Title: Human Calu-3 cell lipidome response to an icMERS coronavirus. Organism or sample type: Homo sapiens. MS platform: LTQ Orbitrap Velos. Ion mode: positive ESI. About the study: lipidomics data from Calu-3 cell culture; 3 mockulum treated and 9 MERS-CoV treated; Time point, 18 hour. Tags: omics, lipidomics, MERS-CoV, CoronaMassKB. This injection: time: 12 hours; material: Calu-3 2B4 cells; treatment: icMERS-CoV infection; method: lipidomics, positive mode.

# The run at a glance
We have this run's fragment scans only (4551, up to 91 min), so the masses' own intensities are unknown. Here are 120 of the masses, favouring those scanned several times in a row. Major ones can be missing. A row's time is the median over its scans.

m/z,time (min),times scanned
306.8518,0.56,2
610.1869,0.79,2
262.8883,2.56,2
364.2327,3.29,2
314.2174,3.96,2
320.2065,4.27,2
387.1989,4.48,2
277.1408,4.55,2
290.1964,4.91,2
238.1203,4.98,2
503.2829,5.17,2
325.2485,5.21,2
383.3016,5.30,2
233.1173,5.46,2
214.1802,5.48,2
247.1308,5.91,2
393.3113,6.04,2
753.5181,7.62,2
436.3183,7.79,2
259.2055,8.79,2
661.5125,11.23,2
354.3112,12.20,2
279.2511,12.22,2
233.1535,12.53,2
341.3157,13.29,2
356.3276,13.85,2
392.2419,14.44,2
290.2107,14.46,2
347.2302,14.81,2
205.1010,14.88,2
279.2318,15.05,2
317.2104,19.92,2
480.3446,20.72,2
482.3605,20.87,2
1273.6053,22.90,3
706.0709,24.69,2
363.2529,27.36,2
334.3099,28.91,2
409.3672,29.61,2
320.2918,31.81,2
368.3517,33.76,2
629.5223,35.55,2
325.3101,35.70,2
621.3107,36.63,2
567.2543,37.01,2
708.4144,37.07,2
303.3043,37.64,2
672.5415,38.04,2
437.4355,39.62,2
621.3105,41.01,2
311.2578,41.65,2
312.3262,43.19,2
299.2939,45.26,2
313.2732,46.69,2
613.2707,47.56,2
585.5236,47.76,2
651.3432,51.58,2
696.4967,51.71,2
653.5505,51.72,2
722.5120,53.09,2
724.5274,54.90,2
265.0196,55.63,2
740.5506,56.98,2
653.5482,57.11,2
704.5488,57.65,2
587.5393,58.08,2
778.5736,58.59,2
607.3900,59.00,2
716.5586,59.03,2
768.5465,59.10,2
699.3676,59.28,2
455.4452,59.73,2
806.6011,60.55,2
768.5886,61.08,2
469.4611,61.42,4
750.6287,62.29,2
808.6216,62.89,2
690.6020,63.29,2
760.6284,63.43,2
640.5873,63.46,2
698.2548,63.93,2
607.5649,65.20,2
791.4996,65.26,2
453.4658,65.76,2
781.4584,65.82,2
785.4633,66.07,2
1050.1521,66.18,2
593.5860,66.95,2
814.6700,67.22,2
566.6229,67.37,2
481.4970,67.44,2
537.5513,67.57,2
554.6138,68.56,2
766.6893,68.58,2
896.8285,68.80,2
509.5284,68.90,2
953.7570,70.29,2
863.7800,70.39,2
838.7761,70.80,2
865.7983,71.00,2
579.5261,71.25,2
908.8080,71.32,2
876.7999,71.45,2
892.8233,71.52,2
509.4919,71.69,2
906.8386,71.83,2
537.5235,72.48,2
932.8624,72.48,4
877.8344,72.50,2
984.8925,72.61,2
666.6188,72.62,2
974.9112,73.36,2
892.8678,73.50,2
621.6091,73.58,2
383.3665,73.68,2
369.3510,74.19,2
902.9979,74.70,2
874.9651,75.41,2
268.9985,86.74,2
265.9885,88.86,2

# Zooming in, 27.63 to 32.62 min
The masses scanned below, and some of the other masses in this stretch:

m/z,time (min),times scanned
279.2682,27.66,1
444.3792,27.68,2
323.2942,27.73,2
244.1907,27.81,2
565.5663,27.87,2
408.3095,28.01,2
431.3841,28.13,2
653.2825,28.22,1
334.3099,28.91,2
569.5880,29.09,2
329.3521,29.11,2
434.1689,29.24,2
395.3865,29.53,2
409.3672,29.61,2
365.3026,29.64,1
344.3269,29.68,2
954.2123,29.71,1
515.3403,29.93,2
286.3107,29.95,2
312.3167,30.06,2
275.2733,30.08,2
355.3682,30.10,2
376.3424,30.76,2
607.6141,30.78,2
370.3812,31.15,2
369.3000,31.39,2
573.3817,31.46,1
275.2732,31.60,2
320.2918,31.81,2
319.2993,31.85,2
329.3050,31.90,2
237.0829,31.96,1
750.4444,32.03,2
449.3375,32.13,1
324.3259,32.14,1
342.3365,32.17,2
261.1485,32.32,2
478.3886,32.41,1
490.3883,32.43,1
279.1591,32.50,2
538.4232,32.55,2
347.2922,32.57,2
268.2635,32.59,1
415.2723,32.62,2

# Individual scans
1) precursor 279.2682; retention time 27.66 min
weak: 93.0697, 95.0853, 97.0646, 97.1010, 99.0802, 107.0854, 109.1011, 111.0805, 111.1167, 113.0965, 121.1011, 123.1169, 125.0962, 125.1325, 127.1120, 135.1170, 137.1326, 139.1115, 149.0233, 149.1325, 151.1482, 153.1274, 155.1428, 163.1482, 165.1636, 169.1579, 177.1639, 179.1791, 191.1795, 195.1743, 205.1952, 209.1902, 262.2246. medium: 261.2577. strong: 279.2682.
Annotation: Ion formula C19H35O+; adduct and structure open. Likely class: Fatty Acyls.
Peaks:
93.0697: C7H9+ (loss of C12H26O)
95.0853: C7H11+ (loss of C12H24O)
97.0646: C6H9O+ (loss of C13H26)
97.1010: C7H13+ (loss of C12H22O)
99.0802: C6H11O+ (loss of C13H24)
107.0854: C8H11+ (loss of C11H24O)
109.1011: C8H13+ (loss of C11H22O)
111.0805: C7H11O+ (loss of C12H24)
111.1167: C8H15+ (loss of C11H20O)
121.1011: C9H13+ (loss of C10H22O)
123.1169: C9H15+ (loss of C10H20O)
125.0962: C8H13O+ (loss of C11H22)
125.1325: C9H17+ (loss of C10H18O)
135.1170: C10H15+ (loss of C9H20O)
137.1326: C10H17+ (loss of C9H18O)
139.1115: C9H15O+ (loss of C10H20)
149.1325: C11H17+ (loss of C8H18O)
151.1482: C11H19+ (loss of C8H16O)
153.1274: C10H17O+ (loss of C9H18)
163.1482: C12H19+ (loss of C7H16O)
165.1636: C12H21+ (loss of C7H14O)
169.1579: C11H21O+ (loss of C8H14)
177.1639: C13H21+ (loss of C6H14O)
179.1791: C13H23+ (loss of C6H12O)
191.1795: C14H23+ (loss of C5H12O)
195.1743: C13H23O+ (loss of C6H12)
205.1952: C15H25+ (loss of C4H10O)
261.2577: C19H33+ (loss of H2O)
279.2682: C19H35O+ (precursor)

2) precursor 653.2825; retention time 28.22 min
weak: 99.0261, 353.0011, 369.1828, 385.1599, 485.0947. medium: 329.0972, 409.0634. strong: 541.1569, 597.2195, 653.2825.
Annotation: Ion C36H40F3N2O6+; neutral C36H39F3N2O6, RDBE 17; structure open.
Peaks:
541.1569: C28H24F3N2O6+ (loss of C8H16)
597.2195: C32H32F3N2O6+ (loss of C4H8)
653.2825: C36H40F3N2O6+ (precursor)

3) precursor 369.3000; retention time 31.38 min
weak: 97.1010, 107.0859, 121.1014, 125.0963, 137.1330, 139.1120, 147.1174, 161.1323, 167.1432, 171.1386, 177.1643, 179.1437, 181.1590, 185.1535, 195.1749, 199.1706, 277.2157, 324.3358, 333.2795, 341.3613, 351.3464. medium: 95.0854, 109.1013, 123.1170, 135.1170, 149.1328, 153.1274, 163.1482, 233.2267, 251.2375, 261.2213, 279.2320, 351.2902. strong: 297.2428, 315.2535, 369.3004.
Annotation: Ion formula C22H41O4+; adduct and structure open.
Peaks:
95.0854: C7H11+
97.1010: C7H13+
107.0859: C8H11+
109.1013: C8H13+
121.1014: C9H13+
123.1170: C9H15+
125.0963: C8H13O+
135.1170: C10H15+
137.1330: C10H17+
139.1120: C9H15O+
147.1174: C11H15+
149.1328: C11H17+
153.1274: C10H17O+
161.1323: C12H17+
163.1482: C12H19+
167.1432: C11H19O+
171.1386: C10H19O2+ (loss of C12H22O2)
177.1643: C13H21+ (loss of C9H20O4)
179.1437: C12H19O+ (loss of C10H22O3)
181.1590: C12H21O+ (loss of C10H20O3)
185.1535: C11H21O2+ (loss of C11H20O2)
195.1749: C13H23O+ (loss of C9H18O3)
233.2267: C17H29+ (loss of C5H12O4)
251.2375: C17H31O+ (loss of C5H10O3)
279.2320: C18H31O2+ (loss of C4H10O2)
297.2428: C18H33O3+ (loss of C4H8O)
315.2535: C18H35O4+ (loss of C4H6)
351.2902: C22H39O3+ (loss of H2O)
369.3004: C22H41O4+ (precursor)
Ranked candidates:
0.25 1,6-dioxacyclotetracosane-7,24-dione, O=C1CCCCCCCCCCCCCCCCC(=O)OCCCCO1 as [M+H]+
0.04 O=C(O)CCCCCCCCCCCCCCCCC(=O)OCCCCO as [M+H-H2O]+ (in silico)
0.71 not listed

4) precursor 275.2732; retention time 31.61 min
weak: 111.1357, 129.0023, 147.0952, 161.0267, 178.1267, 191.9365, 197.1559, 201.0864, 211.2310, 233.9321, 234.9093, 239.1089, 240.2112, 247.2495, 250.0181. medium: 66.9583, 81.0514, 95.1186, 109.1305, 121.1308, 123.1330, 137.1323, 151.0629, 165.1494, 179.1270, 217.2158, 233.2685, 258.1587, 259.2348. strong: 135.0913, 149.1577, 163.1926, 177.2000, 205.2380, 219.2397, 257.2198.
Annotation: Ion formula C20H35+; adduct and structure open. A better scan would help confirm this. Much of the strong signal is not assigned to this ion.

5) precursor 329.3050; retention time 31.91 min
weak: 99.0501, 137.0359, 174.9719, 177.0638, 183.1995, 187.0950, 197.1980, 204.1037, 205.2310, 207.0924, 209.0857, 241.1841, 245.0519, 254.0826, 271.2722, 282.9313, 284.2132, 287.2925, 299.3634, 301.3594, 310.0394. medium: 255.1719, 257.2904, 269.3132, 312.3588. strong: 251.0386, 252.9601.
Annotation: Ion formula probably C20H41O3+. Much of the strong signal is not assigned to this ion.

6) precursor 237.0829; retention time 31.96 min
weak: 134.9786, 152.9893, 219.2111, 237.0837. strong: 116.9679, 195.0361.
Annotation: Likely inorganic or metal-containing ion.

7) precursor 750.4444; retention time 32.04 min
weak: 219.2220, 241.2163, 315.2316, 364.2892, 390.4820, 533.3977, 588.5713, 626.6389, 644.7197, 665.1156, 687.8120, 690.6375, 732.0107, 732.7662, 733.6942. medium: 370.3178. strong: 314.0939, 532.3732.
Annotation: Likely formula C44H61N3O6 ([M+Na]+, ion C44H61N3NaO6+). A better scan would help confirm this.
Peaks:
314.0939: C22H13NNa+
Ranked candidates for C44H61N3O6 [M+Na]+:
0.17 CC(C)(C)c1cc(Cn2c(=O)n(Cc3cc(C(C)(C)C)c(O)c(C(C)(C)C)c3)c(=O)n(Cc3cc(C(C)(C)C)c(O)c(C(C)(C)C)c3)c2=O)ccc1O
0.83 not listed

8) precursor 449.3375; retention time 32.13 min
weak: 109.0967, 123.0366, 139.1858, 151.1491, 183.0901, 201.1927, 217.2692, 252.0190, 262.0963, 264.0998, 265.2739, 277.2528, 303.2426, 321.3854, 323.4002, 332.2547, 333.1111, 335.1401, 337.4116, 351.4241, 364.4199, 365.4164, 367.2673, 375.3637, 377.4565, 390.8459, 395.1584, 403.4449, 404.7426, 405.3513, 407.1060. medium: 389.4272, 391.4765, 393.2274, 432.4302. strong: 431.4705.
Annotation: Ion formula probably C26H45N2O4+. A better scan would help confirm this. Much of the strong signal is not assigned to this ion.

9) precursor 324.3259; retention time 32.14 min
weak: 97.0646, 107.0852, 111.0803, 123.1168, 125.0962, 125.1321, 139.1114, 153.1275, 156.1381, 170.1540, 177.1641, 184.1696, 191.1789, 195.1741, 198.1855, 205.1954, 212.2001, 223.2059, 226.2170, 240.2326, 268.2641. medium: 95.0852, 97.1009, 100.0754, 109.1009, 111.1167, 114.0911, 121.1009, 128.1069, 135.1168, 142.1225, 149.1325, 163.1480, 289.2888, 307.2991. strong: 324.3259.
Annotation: Ion formula C21H42NO+; adduct and structure open.
Peaks:
95.0852: C7H11+
97.0646: C6H9O+
97.1009: C7H13+
100.0754: C5H10NO+
107.0852: C8H11+
109.1009: C8H13+
111.0803: C7H11O+
111.1167: C8H15+
114.0911: C6H12NO+
121.1009: C9H13+
123.1168: C9H15+
125.0962: C8H13O+ (loss of C13H29N)
125.1321: C9H17+ (loss of C12H25NO)
128.1069: C7H14NO+ (loss of C14H28)
135.1168: C10H15+
139.1114: C9H15O+ (loss of C12H27N)
142.1225: C8H16NO+ (loss of C13H26)
149.1325: C11H17+
153.1275: C10H17O+ (loss of C11H25N)
156.1381: C9H18NO+ (loss of C12H24)
163.1480: C12H19+
170.1540: C10H20NO+ (loss of C11H22)
177.1641: C13H21+
184.1696: C11H22NO+ (loss of C10H20)
195.1741: C13H23O+ (loss of C8H19N)
198.1855: C12H24NO+ (loss of C9H18)
212.2001: C13H26NO+ (loss of C8H16)
223.2059: C15H27O+ (loss of C6H15N)
226.2170: C14H28NO+ (loss of C7H14)
240.2326: C15H30NO+ (loss of C6H12)
268.2641: C17H34NO+ (loss of C4H8)
289.2888: C21H37+ (loss of H2O + NH3)
307.2991: C21H39O+ (loss of NH3)
324.3259: C21H42NO+ (precursor)

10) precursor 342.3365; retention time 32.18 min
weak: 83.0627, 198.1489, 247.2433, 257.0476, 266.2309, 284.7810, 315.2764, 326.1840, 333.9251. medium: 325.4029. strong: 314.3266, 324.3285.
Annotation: Ion formula probably C21H44NO2+. Much of the strong signal is not assigned to this ion.

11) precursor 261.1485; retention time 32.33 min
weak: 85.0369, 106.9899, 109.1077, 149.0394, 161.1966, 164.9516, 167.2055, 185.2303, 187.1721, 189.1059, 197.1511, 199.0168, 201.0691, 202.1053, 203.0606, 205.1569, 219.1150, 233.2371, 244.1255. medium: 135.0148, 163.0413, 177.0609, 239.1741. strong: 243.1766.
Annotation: Ion formula probably C16H21O3+. A better scan would help confirm this. Much of the strong signal is not assigned to this ion.

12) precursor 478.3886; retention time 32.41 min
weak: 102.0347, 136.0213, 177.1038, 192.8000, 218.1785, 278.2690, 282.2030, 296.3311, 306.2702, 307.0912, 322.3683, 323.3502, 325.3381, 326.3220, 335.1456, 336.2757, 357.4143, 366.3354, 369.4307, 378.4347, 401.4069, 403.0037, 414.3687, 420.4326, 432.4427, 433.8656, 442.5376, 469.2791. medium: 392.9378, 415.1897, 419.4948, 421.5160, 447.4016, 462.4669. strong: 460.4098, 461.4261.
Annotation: Ion formula probably C29H52NO4+. Much of the strong signal is not assigned to this ion.

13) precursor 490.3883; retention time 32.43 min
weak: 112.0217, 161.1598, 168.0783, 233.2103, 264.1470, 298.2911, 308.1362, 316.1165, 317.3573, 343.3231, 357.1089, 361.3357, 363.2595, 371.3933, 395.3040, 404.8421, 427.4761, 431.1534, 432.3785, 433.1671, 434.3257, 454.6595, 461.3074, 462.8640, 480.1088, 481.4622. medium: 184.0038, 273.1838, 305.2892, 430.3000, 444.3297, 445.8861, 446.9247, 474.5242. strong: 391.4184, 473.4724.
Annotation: Ion formula probably C30H52NO4+. Much of the strong signal is not assigned to this ion.

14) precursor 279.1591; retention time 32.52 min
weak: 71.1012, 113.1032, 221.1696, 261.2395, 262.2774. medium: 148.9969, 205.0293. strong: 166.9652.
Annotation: Ion formula C16H23O4+; adduct and structure open. A better scan would help confirm this. Much of the strong signal is not assigned to this ion.

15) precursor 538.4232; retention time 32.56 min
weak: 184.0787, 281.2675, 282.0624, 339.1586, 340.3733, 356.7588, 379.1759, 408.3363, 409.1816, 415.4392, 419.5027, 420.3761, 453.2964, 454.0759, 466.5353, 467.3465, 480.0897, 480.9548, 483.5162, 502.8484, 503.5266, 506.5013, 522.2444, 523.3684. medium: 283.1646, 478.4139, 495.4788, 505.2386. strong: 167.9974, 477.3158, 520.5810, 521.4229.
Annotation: Ion formula C28H61NO6P+; adduct and structure open. A better scan would help confirm this.

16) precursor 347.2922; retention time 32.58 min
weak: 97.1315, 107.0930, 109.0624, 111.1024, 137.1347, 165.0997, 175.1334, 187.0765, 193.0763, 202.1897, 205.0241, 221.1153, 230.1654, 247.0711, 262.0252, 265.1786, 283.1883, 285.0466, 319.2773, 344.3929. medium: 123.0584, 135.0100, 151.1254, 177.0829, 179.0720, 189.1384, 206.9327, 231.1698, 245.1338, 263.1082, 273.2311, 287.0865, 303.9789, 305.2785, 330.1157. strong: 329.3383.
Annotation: Ion formula probably C21H40NaO2+. This ion alone may not settle the call. Much of the strong signal is not assigned to this ion.

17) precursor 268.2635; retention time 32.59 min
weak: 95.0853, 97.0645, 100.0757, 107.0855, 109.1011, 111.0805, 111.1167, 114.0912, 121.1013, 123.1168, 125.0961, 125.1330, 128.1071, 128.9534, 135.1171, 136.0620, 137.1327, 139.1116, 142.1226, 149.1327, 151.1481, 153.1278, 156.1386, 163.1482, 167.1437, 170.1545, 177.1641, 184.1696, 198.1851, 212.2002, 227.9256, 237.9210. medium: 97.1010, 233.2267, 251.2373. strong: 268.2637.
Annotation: Likely the lipid FA 17:1 amide (C17H33NO, [M+H]+).
Peaks:
95.0853: C7H11+ (loss of C10H23NO)
97.0645: C6H9O+ (loss of C11H25N)
97.1010: C7H13+ (loss of C10H21NO)
100.0757: C5H10NO+ (loss of C12H24)
107.0855: C8H11+
109.1011: C8H13+ (loss of C9H21NO)
111.0805: C7H11O+ (loss of C10H23N)
111.1167: C8H15+ (loss of C9H19NO)
114.0912: C6H12NO+ (loss of C11H22)
121.1013: C9H13+
123.1168: C9H15+ (loss of C8H19NO)
125.0961: C8H13O+ (loss of C9H21N)
125.1330: C9H17+ (loss of C8H17NO)
128.1071: C7H14NO+ (loss of C10H20)
135.1171: C10H15+
137.1327: C10H17+ (loss of C7H17NO)
139.1116: C9H15O+ (loss of C8H19N)
142.1226: C8H16NO+ (loss of C9H18)
151.1481: C11H19+ (loss of C6H15NO)
153.1278: C10H17O+ (loss of C7H17N)
156.1386: C9H18NO+ (loss of C8H16)
167.1437: C11H19O+ (loss of C6H15N)
170.1545: C10H20NO+ (loss of C7H14)
184.1696: C11H22NO+ (loss of C6H12)
198.1851: C12H24NO+ (loss of C5H10)
212.2002: C13H26NO+ (loss of C4H8)
233.2267: C17H29+ (loss of H2O + NH3)
251.2373: C17H31O+ (loss of NH3)
268.2637: C17H34NO+ (precursor)

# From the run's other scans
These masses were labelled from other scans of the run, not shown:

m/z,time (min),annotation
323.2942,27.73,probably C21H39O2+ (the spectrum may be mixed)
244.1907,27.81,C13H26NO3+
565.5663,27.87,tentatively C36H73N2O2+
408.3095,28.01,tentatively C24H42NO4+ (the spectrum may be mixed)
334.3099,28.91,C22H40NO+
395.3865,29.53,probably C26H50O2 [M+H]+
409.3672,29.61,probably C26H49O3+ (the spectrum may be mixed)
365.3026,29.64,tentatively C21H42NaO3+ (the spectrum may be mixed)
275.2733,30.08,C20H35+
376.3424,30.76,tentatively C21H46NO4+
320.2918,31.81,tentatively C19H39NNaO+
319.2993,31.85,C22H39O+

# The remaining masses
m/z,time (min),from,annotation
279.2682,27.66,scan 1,C19H35O+
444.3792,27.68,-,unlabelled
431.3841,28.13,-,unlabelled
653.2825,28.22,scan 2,C36H40F3N2O6+
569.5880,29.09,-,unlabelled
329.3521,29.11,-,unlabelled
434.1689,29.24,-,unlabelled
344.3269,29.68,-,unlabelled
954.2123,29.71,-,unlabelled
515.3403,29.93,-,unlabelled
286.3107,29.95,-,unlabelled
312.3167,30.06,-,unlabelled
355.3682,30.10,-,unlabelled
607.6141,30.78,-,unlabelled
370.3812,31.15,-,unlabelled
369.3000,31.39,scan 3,C22H41O4+
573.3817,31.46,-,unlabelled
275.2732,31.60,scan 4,probably C20H35+ (the spectrum may be mixed)
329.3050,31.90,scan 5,tentatively C20H41O3+ (the spectrum may be mixed)
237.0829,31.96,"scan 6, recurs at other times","probably an inorganic or metal-containing ion (perhaps background, or a peak's tail)"
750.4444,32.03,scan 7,probably C44H61N3O6 [M+Na]+
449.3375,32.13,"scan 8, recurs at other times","tentatively C26H45N2O4+ (the spectrum may be mixed) (perhaps background, or a peak's tail)"
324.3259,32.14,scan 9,C21H42NO+
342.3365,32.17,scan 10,tentatively C21H44NO2+ (the spectrum may be mixed)
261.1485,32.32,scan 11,tentatively C16H21O3+ (the spectrum may be mixed)
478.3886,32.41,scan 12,tentatively C29H52NO4+ (the spectrum may be mixed)
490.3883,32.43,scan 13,tentatively C30H52NO4+ (the spectrum may be mixed)
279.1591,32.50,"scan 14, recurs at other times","probably C16H23O4+ (the spectrum may be mixed) (perhaps background, or a peak's tail)"
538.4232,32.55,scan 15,probably C28H61NO6P+
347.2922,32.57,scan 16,tentatively C21H40NaO2+ (the spectrum may be mixed)
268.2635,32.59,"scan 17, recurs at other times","likely FA 17:1 amide, C17H33NO [M+H]+, usually a lab contaminant (perhaps background, or a peak's tail)"
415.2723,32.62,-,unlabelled